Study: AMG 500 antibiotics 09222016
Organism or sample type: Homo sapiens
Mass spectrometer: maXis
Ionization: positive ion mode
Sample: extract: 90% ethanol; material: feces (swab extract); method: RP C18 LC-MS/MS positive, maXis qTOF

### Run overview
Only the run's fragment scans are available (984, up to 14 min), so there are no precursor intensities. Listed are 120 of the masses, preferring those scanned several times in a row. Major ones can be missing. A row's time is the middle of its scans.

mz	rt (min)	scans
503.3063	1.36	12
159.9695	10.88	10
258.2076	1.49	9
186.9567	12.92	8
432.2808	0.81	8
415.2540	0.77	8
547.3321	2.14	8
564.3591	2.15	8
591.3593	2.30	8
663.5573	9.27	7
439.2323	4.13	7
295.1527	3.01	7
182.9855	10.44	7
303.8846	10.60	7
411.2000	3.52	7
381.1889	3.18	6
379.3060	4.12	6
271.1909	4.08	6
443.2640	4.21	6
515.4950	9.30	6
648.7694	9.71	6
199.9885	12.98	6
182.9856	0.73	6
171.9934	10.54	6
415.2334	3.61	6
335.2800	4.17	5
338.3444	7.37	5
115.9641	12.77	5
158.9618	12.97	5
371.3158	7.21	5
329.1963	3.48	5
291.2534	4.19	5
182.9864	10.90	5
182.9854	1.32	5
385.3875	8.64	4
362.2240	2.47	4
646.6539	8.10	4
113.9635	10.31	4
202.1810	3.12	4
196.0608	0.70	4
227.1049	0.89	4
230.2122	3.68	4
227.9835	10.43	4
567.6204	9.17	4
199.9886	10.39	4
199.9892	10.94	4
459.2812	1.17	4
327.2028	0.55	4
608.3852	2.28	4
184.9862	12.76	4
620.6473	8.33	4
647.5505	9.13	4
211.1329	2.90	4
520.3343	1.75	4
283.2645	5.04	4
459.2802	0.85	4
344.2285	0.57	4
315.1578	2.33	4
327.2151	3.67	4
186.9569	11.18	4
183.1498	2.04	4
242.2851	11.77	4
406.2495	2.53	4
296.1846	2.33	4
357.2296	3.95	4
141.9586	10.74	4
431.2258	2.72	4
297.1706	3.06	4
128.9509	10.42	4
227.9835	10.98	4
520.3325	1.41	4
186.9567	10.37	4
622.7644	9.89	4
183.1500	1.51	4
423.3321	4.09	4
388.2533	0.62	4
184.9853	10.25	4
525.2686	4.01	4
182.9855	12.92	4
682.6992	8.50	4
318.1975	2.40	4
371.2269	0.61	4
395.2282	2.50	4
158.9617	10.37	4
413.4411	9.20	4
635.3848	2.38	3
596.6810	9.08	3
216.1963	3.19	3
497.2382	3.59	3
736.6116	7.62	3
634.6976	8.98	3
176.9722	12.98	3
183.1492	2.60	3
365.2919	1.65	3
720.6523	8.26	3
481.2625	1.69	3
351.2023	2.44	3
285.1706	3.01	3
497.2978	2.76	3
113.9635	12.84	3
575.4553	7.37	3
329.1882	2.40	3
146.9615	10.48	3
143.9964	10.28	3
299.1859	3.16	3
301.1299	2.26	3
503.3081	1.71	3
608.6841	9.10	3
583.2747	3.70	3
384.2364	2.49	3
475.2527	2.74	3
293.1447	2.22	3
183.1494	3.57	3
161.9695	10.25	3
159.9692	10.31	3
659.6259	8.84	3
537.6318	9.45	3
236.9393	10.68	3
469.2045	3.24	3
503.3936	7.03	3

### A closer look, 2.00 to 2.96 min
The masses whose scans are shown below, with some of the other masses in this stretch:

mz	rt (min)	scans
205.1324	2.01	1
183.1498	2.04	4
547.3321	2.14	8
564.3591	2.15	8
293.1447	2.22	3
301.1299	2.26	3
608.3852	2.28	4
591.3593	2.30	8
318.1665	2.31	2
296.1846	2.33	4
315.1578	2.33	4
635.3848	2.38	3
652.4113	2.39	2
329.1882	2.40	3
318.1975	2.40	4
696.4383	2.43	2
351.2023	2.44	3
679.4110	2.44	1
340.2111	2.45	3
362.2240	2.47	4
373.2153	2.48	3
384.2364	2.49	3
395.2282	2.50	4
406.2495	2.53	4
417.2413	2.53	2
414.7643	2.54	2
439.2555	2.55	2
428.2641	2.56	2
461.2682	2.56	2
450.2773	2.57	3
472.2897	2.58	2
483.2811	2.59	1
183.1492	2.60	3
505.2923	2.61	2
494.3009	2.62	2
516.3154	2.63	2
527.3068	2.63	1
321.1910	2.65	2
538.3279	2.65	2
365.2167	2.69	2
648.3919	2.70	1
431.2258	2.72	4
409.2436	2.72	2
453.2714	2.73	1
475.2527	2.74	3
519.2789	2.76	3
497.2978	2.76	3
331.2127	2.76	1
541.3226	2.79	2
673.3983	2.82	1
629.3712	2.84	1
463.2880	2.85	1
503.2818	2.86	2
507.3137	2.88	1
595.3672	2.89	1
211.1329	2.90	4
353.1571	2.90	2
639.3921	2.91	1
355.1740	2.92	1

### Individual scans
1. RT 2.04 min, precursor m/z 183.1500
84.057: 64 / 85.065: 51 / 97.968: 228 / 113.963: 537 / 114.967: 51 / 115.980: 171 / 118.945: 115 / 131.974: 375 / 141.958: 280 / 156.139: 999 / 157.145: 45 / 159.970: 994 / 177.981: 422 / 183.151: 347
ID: Ion C10H19N2O+, likely [M+H]+ of C10H18N2O; structure open. Much of the strong signal is not assigned to this ion.

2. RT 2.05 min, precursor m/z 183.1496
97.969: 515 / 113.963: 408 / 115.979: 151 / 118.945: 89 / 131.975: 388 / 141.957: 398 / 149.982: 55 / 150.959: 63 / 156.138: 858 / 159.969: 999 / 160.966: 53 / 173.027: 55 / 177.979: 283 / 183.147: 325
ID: Ion C10H19N2O+, likely [M+H]+ of C10H18N2O; structure open. Much of the strong signal is not assigned to this ion.

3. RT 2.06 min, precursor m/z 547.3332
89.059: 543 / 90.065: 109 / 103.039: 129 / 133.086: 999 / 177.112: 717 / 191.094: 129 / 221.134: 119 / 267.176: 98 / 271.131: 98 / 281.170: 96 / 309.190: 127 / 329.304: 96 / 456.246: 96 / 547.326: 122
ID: [M+H]+ of C24H50O13, probably dodecaethylene glycol, OCCOCCOCCOCCOCCOCCOCCOCCOCCOCCOCCOCCO. Class: Organooxygen compounds.
Peaks:
547.326 = precursor
329.304 = C20H41O3+
309.190 = C14H29O7+ from *CCOCCOCCOCCOCCOCCOCCO
271.131 = C17H19O3+
221.134 = C17H17+
177.112 = C8H17O4+ from *CCOCCOCCOCCO
133.086 = C6H13O3+ from *CCOCCOCCO
103.039 = C4H7O3+
89.059 = C4H9O2+ from *CCOCCO
Possible structures for C24H50O13 [M+H]+ (probability):
dodecaethylene glycol, OCCOCCOCCOCCOCCOCCOCCOCCOCCOCCOCCOCCO, p=82%
OCCOCCOCCOCCOCCOCCCCOCCOCCOCCOCCOCCOO, p=6%
not listed, p=12%

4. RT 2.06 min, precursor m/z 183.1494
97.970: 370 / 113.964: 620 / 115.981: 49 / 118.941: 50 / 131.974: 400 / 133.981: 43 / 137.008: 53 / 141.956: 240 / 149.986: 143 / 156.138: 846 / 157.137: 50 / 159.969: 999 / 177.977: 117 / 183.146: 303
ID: Ion C10H19N2O+, likely [M+H]+ of C10H18N2O; structure open. Much of the strong signal is not assigned to this ion.

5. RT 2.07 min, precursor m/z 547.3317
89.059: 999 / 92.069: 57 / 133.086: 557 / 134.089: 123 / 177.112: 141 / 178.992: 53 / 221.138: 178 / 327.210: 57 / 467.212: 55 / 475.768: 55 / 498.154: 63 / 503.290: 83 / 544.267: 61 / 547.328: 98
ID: [M+H]+ of C24H50O13, probably dodecaethylene glycol, OCCOCCOCCOCCOCCOCCOCCOCCOCCOCCOCCOCCO. Class: Organooxygen compounds.
Peaks:
547.328 = precursor
221.138 = C10H21O5+ from *CCOCCOCCOCCOCCO
177.112 = C8H17O4+ from *CCOCCOCCOCCO
133.086 = C6H13O3+ from *CCOCCOCCO
89.059 = C4H9O2+ from *CCOCCO
Possible structures for C24H50O13 [M+H]+ (probability):
dodecaethylene glycol, OCCOCCOCCOCCOCCOCCOCCOCCOCCOCCOCCOCCO, p=82%
OCCOCCOCCOCCOCCOCCCCOCCOCCOCCOCCOCCOO, p=4%
not listed, p=14%

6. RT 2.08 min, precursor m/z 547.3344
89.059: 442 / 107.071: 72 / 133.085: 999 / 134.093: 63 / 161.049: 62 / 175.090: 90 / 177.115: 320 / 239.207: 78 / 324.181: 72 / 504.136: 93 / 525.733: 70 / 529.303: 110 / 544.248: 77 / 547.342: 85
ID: [M+H]+ of C24H50O13, probably dodecaethylene glycol, OCCOCCOCCOCCOCCOCCOCCOCCOCCOCCOCCOCCO. Class: Organooxygen compounds.
Peaks:
133.085 = C6H13O3+ from *CCOCCOCCO
107.071 = C4H11O3+ from *OCCOCCO
89.059 = C4H9O2+ from *CCOCCO
Possible structures for C24H50O13 [M+H]+ (probability):
dodecaethylene glycol, OCCOCCOCCOCCOCCOCCOCCOCCOCCOCCOCCOCCO, p=82%
OCCOCCOCCOCCOCCOCCCCOCCOCCOCCOCCOCCOO, p=8%
not listed, p=10%

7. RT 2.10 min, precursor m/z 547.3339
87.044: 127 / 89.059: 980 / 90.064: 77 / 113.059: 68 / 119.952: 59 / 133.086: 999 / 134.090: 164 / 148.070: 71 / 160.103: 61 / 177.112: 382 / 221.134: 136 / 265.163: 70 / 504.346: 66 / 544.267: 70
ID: [M+H]+ of C24H50O13, probably dodecaethylene glycol, OCCOCCOCCOCCOCCOCCOCCOCCOCCOCCOCCOCCO. Class: Organooxygen compounds.
Peaks:
177.112 = C8H17O4+ from *CCOCCOCCOCCO
133.086 = C6H13O3+ from *CCOCCOCCO
113.059 = C6H9O2+
89.059 = C4H9O2+ from *CCOCCO
87.044 = C4H7O2+
Possible structures for C24H50O13 [M+H]+ (probability):
dodecaethylene glycol, OCCOCCOCCOCCOCCOCCOCCOCCOCCOCCOCCOCCO, p=83%
OCCOCCOCCOCCOCCOCCCCOCCOCCOCCOCCOCCOO, p=4%
not listed, p=13%

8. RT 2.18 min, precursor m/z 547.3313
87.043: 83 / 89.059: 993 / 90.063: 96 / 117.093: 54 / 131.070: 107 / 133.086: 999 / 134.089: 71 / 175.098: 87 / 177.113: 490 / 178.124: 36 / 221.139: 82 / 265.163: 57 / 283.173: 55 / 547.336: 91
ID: Composition C24H51O13+; not identified further.
Peaks:
547.336 = precursor
265.163 = C12H25O6+
221.139 = C10H21O5+
177.113 = C8H17O4+
133.086 = C6H13O3+
131.070 = C6H11O3+
89.059 = C4H9O2+
87.043 = C4H7O2+

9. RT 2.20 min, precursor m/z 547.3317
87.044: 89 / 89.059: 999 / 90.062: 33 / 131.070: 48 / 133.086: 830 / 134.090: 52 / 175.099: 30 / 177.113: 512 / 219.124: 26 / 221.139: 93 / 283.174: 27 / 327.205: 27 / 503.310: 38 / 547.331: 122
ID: [M+H]+ of C24H50O13; best candidate, uncertain: dodecaethylene glycol, OCCOCCOCCOCCOCCOCCOCCOCCOCCOCCOCCOCCO. Class: Organooxygen compounds.
Peaks:
547.331 = precursor
221.139 = C10H21O5+
177.113 = C8H17O4+
133.086 = C6H13O3+
131.070 = C6H11O3+
89.059 = C4H9O2+
87.044 = C4H7O2+
Possible structures for C24H50O13 [M+H]+ (probability):
dodecaethylene glycol, OCCOCCOCCOCCOCCOCCOCCOCCOCCOCCOCCOCCO, p=70%
not listed, p=30%

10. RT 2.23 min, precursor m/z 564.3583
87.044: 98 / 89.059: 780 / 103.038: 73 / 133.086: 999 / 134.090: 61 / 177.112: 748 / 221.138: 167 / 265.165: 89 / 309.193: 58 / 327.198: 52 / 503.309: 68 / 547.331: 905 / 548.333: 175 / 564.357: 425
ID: Appears at about the same time as scan 3, and together they fit one molecule, C24H50O13, as [M+H]+ there and [M+NH4]+ here. Level 3: C24H50O13 | [M+NH4]+ | dodecaethylene glycol or isomer | OCCOCCOCCOCCOCCOCCOCCOCCOCCOCCOCCOCCO. Compound class: Organooxygen compounds.
Peaks:
564.357 = precursor
547.331 = C24H51O13+ (NH3 lost)
265.165 = C12H25O6+
221.138 = C10H21O5+
177.112 = C8H17O4+
133.086 = C6H13O3+
89.059 = C4H9O2+
87.044 = C4H7O2+

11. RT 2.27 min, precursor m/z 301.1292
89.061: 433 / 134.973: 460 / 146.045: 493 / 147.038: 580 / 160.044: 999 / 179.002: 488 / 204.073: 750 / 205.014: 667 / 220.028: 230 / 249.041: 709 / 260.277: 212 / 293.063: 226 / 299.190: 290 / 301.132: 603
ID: Small ions: 89.061 C4H9O2+. Possible markers: 89.061 (polyethylene glycol unit).

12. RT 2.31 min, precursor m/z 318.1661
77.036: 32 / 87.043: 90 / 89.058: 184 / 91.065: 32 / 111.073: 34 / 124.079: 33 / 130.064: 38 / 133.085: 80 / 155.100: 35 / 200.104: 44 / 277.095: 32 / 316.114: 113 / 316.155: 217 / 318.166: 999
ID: No annotation.

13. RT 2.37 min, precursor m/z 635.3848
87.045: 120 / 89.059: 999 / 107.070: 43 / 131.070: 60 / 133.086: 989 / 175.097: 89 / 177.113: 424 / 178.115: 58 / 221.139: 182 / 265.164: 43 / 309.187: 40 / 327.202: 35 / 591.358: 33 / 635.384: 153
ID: Composition C28H59O15+; not identified further. Class: Organooxygen compounds.
Peaks:
635.384 = precursor
265.164 = C12H25O6+
221.139 = C10H21O5+
177.113 = C8H17O4+
175.097 = C8H15O4+
133.086 = C6H13O3+
131.070 = C6H11O3+
107.070 = C4H11O3+
89.059 = C4H9O2+
87.045 = C4H7O2+

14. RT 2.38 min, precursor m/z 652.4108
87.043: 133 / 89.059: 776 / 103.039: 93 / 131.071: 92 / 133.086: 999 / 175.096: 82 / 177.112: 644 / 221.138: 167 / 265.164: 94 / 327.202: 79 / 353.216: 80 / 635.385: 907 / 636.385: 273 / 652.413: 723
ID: Tentative: HO-PEG14-OH (C28H58O15, [M+NH4]+), OCCOCCOCCOCCOCCOCCOCCOCCOCCOCCOCCOCCOCCOCCO, or a close isomer.
Peaks:
652.413 = precursor
635.385 = C28H59O15+ (NH3 lost)
353.216 = C16H33O8+
221.138 = C10H21O5+
177.112 = C8H17O4+
175.096 = C8H15O4+
133.086 = C6H13O3+
131.071 = C6H11O3+
89.059 = C4H9O2+
87.043 = C4H7O2+

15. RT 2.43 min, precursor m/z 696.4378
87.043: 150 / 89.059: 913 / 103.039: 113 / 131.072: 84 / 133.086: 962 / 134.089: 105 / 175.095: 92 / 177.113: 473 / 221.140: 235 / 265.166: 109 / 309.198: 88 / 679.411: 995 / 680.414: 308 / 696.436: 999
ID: Composition C30H66NO16+; not identified further.
Peaks:
696.436 = precursor
679.411 = C30H63O16+ (NH3 lost)
265.166 = C15H23NO3+•
221.140 = C13H19NO2+•
133.086 = C6H13O3+
103.039 = C4H7O3+
89.059 = C4H9O2+
87.043 = C4H7O2+

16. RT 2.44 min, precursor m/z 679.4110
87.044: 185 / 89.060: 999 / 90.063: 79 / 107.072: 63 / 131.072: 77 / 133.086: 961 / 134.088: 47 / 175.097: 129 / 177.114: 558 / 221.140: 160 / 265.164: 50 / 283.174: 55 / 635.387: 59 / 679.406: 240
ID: [M+H]+ of C30H62O16; best candidate, uncertain: HO-PEG15-OH, OCCOCCOCCOCCOCCOCCOCCOCCOCCOCCOCCOCCOCCOCCOCCO. Class: Organooxygen compounds.
Peaks:
679.406 = precursor
635.387 = C28H59O15+ (C2H4O lost)
283.174 = C12H27O7+
265.164 = C12H25O6+
175.097 = C8H15O4+
133.086 = C6H13O3+
89.060 = C4H9O2+
87.044 = C4H7O2+
Possible structures for C30H62O16 [M+H]+ (probability):
HO-PEG15-OH, OCCOCCOCCOCCOCCOCCOCCOCCOCCOCCOCCOCCOCCOCCOCCO, p=68%
not listed, p=32%

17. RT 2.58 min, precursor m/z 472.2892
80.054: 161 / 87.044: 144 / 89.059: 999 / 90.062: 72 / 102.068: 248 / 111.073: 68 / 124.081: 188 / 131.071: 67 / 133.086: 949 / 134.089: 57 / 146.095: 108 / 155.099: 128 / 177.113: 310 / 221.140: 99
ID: Small ions: 133.086 C6H13O3+, 131.071 C6H11O3+, 89.059 C4H9O2+, 87.044 C4H7O2+. Possible markers: 133.086 (polyethylene glycol unit), 89.059 (polyethylene glycol unit).

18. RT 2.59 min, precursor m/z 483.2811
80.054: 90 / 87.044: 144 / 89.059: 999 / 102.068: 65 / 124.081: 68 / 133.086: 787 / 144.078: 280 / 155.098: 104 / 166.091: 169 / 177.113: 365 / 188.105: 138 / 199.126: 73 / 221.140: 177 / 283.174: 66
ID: Small ions: 89.059 C4H9O2+, 87.044 C4H7O2+. Possible markers: 89.059 (polyethylene glycol unit).

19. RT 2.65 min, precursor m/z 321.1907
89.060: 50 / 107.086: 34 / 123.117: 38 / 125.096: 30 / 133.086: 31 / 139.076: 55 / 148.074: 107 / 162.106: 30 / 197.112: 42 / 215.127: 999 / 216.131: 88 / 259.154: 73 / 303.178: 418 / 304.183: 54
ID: Ion C15H29O7+, likely [M+H]+ of C15H28O7; structure open.
Peaks:
303.178 = C15H27O6+ (H2O lost)
259.154 = C13H23O5+ (C2H6O2 lost)
215.127 = C11H19O4+
139.076 = C8H11O2+
89.060 = C4H9O2+
Possible structures for C15H28O7 [M+H]+ (probability):
O=C(O)CCCCCCCC(=O)OCCOCCOCCO (in silico), p=20%
O=C(CCCCCCCC(=O)OCCOCCO)OCCO (in silico), p=3%
not listed, p=77%

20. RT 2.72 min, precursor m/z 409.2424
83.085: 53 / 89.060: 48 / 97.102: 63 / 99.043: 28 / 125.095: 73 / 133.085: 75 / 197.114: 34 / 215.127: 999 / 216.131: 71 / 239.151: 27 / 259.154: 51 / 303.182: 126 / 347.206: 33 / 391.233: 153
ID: Ion C19H37O9+, likely [M+H]+ of C19H36O9; structure open.
Peaks:
391.233 = C19H35O8+ (H2O lost)
303.182 = C15H27O6+
259.154 = C13H23O5+
215.127 = C11H19O4+
125.095 = C8H13O+
97.102 = C7H13+
89.060 = C4H9O2+
83.085 = C6H11+
Possible structures for C19H36O9 [M+H]+ (probability):
O=C(O)CCCCCCCC(=O)OCCOCCOCCOCCOCCO (in silico), p=20%
not listed, p=80%

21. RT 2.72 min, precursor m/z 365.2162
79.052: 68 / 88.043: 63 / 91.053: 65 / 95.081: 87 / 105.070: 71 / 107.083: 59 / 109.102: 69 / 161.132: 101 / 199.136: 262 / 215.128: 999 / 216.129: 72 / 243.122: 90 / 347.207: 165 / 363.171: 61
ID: Ion C17H33O8+, likely [M+H]+ of C17H32O8; structure open. This scan alone may not settle the call.
Peaks:
347.207 = C17H31O7+ (H2O lost)
215.128 = C11H19O4+
161.132 = C12H17+
109.102 = C8H13+
105.070 = C8H9+
91.053 = C7H7+
Possible structures for C17H32O8 [M+H]+ (probability):
O=C(O)CCCCCCCC(=O)OCCOCCOCCOCCO (in silico), p=16%
bis[2-(2-hydroxyethoxy)ethyl] nonanedioate, O=C(CCCCCCCC(=O)OCCOCCO)OCCOCCO, p=3%
not listed, p=81%

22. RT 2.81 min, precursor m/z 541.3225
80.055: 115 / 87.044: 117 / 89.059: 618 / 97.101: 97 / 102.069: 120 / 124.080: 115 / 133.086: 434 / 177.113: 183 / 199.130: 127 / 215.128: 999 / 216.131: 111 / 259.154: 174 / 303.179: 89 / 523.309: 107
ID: Ion C25H49O12+, likely [M+H]+ of C25H48O12; structure open. This scan alone may not settle the call.
Peaks:
523.309 = C25H47O11+ (H2O lost)
303.179 = C15H27O6+
259.154 = C13H23O5+
215.128 = C11H19O4+
177.113 = C8H17O4+
133.086 = C6H13O3+
97.101 = C7H13+
89.059 = C4H9O2+
87.044 = C4H7O2+
Possible structures for C25H48O12 [M+H]+ (probability):
O=C(O)CCCCCCCC(=O)OCCOCCOCCOCCOCCOCCOCCOCCO (in silico), p=15%
not listed, p=85%

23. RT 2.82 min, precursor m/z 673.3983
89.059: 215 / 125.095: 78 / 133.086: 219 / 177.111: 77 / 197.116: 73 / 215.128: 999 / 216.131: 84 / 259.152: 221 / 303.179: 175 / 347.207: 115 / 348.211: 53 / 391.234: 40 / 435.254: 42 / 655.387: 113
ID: Ion C31H61O15+, likely [M+H]+ of C31H60O15; structure open.
Peaks:
655.387 = C31H59O14+ (H2O lost)
391.234 = C19H35O8+
347.207 = C17H31O7+
303.179 = C15H27O6+
259.152 = C13H23O5+
215.128 = C11H19O4+
197.116 = C11H17O3+
177.111 = C8H17O4+
133.086 = C6H13O3+
125.095 = C8H13O+
89.059 = C4H9O2+
Possible structures for C31H60O15 [M+H]+ (probability):
O=C(O)CCCCCCCC(=O)OCCOCCOCCOCCOCCOCCOCCOCCOCCOCCOCCO (in silico), p=18%
not listed, p=82%

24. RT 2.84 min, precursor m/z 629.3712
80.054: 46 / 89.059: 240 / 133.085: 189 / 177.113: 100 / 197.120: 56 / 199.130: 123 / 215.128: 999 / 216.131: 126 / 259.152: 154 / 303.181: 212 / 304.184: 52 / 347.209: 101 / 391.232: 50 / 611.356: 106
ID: Ion C29H57O14+, likely [M+H]+ of C29H56O14; structure open.
Peaks:
391.232 = C19H35O8+
303.181 = C15H27O6+
259.152 = C13H23O5+
215.128 = C11H19O4+
177.113 = C8H17O4+
133.085 = C6H13O3+
89.059 = C4H9O2+
Possible structures for C29H56O14 [M+H]+ (probability):
O=C(O)CCCCCCCC(=O)OCCOCCOCCOCCOCCOCCOCCOCCOCCOCCO (in silico), p=14%
O=C(CCCCCCCC(=O)OCCOCCOCCOCCOCCO)OCCOCCOCCOCCOCCO (in silico), p=3%
O=C(CCCCCCCC(=O)OCCOCCOCCOCCOCCOCCO)OCCOCCOCCOCCO (in silico), p=3%
not listed, p=80%

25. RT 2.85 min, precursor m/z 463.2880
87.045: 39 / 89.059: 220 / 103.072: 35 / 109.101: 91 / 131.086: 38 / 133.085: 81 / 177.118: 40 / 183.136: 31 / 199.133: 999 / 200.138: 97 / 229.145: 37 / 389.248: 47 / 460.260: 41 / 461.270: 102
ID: Small ions: 109.101 C8H13+, 89.059 C4H9O2+. Possible markers: 89.059 (polyethylene glycol unit).

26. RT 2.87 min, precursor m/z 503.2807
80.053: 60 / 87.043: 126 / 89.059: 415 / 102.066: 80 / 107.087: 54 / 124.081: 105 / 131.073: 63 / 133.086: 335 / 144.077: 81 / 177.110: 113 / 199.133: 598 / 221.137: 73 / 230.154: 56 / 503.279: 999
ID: Small ions: 89.059 C4H9O2+. Possible markers: 89.059 (polyethylene glycol unit).

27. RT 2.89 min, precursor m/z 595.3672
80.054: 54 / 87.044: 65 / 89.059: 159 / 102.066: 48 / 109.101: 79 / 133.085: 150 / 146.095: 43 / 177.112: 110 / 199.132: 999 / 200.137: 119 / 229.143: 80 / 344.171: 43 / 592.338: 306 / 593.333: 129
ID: Small ions: 109.101 C8H13+, 89.059 C4H9O2+, 87.044 C4H7O2+. Possible markers: 89.059 (polyethylene glycol unit).

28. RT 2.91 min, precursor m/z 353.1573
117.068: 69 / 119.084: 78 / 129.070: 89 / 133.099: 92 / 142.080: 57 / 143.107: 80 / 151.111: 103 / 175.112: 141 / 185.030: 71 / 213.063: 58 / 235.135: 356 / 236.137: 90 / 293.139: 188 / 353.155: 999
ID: Ion formula probably C16H26NaO7+. This scan alone may not settle the call.

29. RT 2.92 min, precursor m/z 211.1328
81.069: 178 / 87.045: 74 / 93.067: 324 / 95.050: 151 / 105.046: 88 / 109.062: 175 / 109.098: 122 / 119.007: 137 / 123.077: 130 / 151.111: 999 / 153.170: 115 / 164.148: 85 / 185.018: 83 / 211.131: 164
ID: Ion C12H19O3+, likely [M+H]+ of C12H18O3; structure open.

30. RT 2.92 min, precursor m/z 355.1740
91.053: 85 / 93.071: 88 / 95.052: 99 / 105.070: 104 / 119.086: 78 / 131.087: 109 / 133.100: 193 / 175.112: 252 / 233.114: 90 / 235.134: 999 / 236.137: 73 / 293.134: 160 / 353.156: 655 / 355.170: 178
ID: Ion C18H27O7+, likely [M+H]+ of C18H26O7; structure open.
Peaks:
235.134 = C14H19O3+
175.112 = C12H15O+
133.100 = C10H13+
119.086 = C9H11+
105.070 = C8H9+
93.071 = C7H9+
Possible structures for C18H26O7 [M+H]+ (probability):
CC(=O)OCC(OC(C)=O)C(OC(C)=O)C1CC(C)=C(C)CC1C=O, p=19%
not listed, p=81%

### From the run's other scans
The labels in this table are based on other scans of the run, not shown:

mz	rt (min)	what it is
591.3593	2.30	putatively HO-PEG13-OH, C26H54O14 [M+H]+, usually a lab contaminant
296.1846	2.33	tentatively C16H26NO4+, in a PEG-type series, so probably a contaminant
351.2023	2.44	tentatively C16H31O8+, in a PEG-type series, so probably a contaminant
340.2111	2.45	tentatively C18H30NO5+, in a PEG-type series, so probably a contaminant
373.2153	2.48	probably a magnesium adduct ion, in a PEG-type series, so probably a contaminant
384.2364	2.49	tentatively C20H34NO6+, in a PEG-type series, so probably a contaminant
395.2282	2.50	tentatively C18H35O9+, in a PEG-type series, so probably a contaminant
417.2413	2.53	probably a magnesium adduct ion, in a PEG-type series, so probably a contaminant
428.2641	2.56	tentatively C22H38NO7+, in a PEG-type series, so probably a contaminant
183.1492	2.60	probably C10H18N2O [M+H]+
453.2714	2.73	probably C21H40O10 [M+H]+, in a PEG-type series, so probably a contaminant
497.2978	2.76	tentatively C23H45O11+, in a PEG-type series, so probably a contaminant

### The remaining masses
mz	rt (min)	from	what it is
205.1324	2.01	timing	probably [M+Na]+ of the molecule that gives 183.1498 (C10H18N2O)
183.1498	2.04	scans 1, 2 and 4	probably C10H18N2O [M+H]+ (the spectrum may be mixed)
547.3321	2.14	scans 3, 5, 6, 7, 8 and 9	likely dodecaethylene glycol, C24H50O13 [M+H]+, usually a lab contaminant
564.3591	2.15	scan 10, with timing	probably [M+NH4]+ of the molecule that gives 547.3321 (likely dodecaethylene glycol), usually a lab contaminant
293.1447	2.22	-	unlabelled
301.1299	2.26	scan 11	unlabelled
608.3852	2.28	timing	probably [M+NH4]+ of the molecule that gives 591.3593 (putatively HO-PEG13-OH), usually a lab contaminant
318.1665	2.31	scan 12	unlabelled
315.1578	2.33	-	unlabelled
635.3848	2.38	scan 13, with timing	probably [M+H]+ of the molecule that gives 652.4113 (tentatively HO-PEG14-OH or an isomer), usually a lab contaminant
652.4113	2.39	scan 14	tentatively HO-PEG14-OH or an isomer, C28H58O15 [M+NH4]+, usually a lab contaminant
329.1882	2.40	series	likely an ethoxylated polymer, in a series 44.026 Da apart in neutral mass
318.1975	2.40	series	likely an ethoxylated polymer, in a series 44.026 Da apart in neutral mass
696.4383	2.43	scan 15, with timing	probably [M+NH4]+ of the molecule that gives 679.4110 (tentatively HO-PEG15-OH), usually a lab contaminant
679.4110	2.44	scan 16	tentatively HO-PEG15-OH, C30H62O16 [M+H]+, usually a lab contaminant
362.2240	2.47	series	likely an ethoxylated polymer, in a series 44.026 Da apart in neutral mass
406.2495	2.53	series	likely an ethoxylated polymer, in a series 44.026 Da apart in neutral mass
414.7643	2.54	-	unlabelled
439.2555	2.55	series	likely an ethoxylated polymer, in a series 44.026 Da apart in neutral mass
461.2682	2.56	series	likely an ethoxylated polymer, in a series 44.026 Da apart in neutral mass
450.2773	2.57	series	likely an ethoxylated polymer, in a series 44.026 Da apart in neutral mass
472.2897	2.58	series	likely an ethoxylated polymer, in a series 44.026 Da apart in neutral mass
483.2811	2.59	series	likely an ethoxylated polymer, in a series 44.026 Da apart in neutral mass
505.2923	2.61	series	likely an ethoxylated polymer, in a series 44.026 Da apart in neutral mass
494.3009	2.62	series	likely an ethoxylated polymer, in a series 44.026 Da apart in neutral mass
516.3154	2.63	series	likely an ethoxylated polymer, in a series 44.026 Da apart in neutral mass
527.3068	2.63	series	likely an ethoxylated polymer, in a series 44.026 Da apart in neutral mass
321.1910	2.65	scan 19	probably C15H28O7 [M+H]+, in a PEG-type series, so probably a contaminant
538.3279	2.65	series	likely an ethoxylated polymer, in a series 44.026 Da apart in neutral mass
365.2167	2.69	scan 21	probably C17H32O8 [M+H]+, in a PEG-type series, so probably a contaminant
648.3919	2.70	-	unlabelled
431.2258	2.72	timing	probably [M+Na]+ of the molecule that gives 409.2436 (C19H36O9), in a PEG-type series, so probably a contaminant
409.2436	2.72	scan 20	probably C19H36O9 [M+H]+, in a PEG-type series, so probably a contaminant
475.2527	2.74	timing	probably [M+Na]+ of the molecule that gives 453.2714 (C21H40O10), in a PEG-type series, so probably a contaminant
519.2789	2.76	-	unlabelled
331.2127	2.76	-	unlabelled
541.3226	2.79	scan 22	probably C25H48O12 [M+H]+, in a PEG-type series, so probably a contaminant
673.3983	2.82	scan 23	probably C31H60O15 [M+H]+
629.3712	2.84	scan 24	probably C29H56O14 [M+H]+
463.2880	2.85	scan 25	unlabelled
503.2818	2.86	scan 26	unlabelled
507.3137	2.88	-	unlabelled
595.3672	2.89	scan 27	unlabelled
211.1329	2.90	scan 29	probably C12H18O3 [M+H]+
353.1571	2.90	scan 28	tentatively C16H26NaO7+
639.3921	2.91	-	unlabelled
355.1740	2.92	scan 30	probably C18H26O7 [M+H]+

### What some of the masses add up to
- At 2.04 min, 2 masses probably come from one molecule, C10H18N2O: 183.1498 [M+H]+ and 205.1324 [M+Na]+.
- At 2.14 min, 2 masses probably come from one molecule, likely dodecaethylene glycol (C24H50O13), usually a lab contaminant: 547.3321 [M+H]+ and 564.3591 [M+NH4]+.
- At 2.30 min, 2 masses probably come from one molecule, putatively HO-PEG13-OH (C26H54O14), usually a lab contaminant: 591.3593 [M+H]+ and 608.3852 [M+NH4]+.
- At 2.39 min, 2 masses probably come from one molecule, tentatively HO-PEG14-OH or an isomer (C28H58O15), usually a lab contaminant: 652.4113 [M+NH4]+ and 635.3848 [M+H]+.
- At 2.44 min, 2 masses probably come from one molecule, tentatively HO-PEG15-OH (C30H62O16), usually a lab contaminant: 679.4110 [M+H]+ and 696.4383 [M+NH4]+.
- At 2.72 min, 2 masses probably come from one molecule, C19H36O9, in a PEG-type series, so probably a contaminant: 409.2436 [M+H]+ and 431.2258 [M+Na]+.
- At 2.73 min, 2 masses probably come from one molecule, C21H40O10, in a PEG-type series, so probably a contaminant: 453.2714 [M+H]+ and 475.2527 [M+Na]+.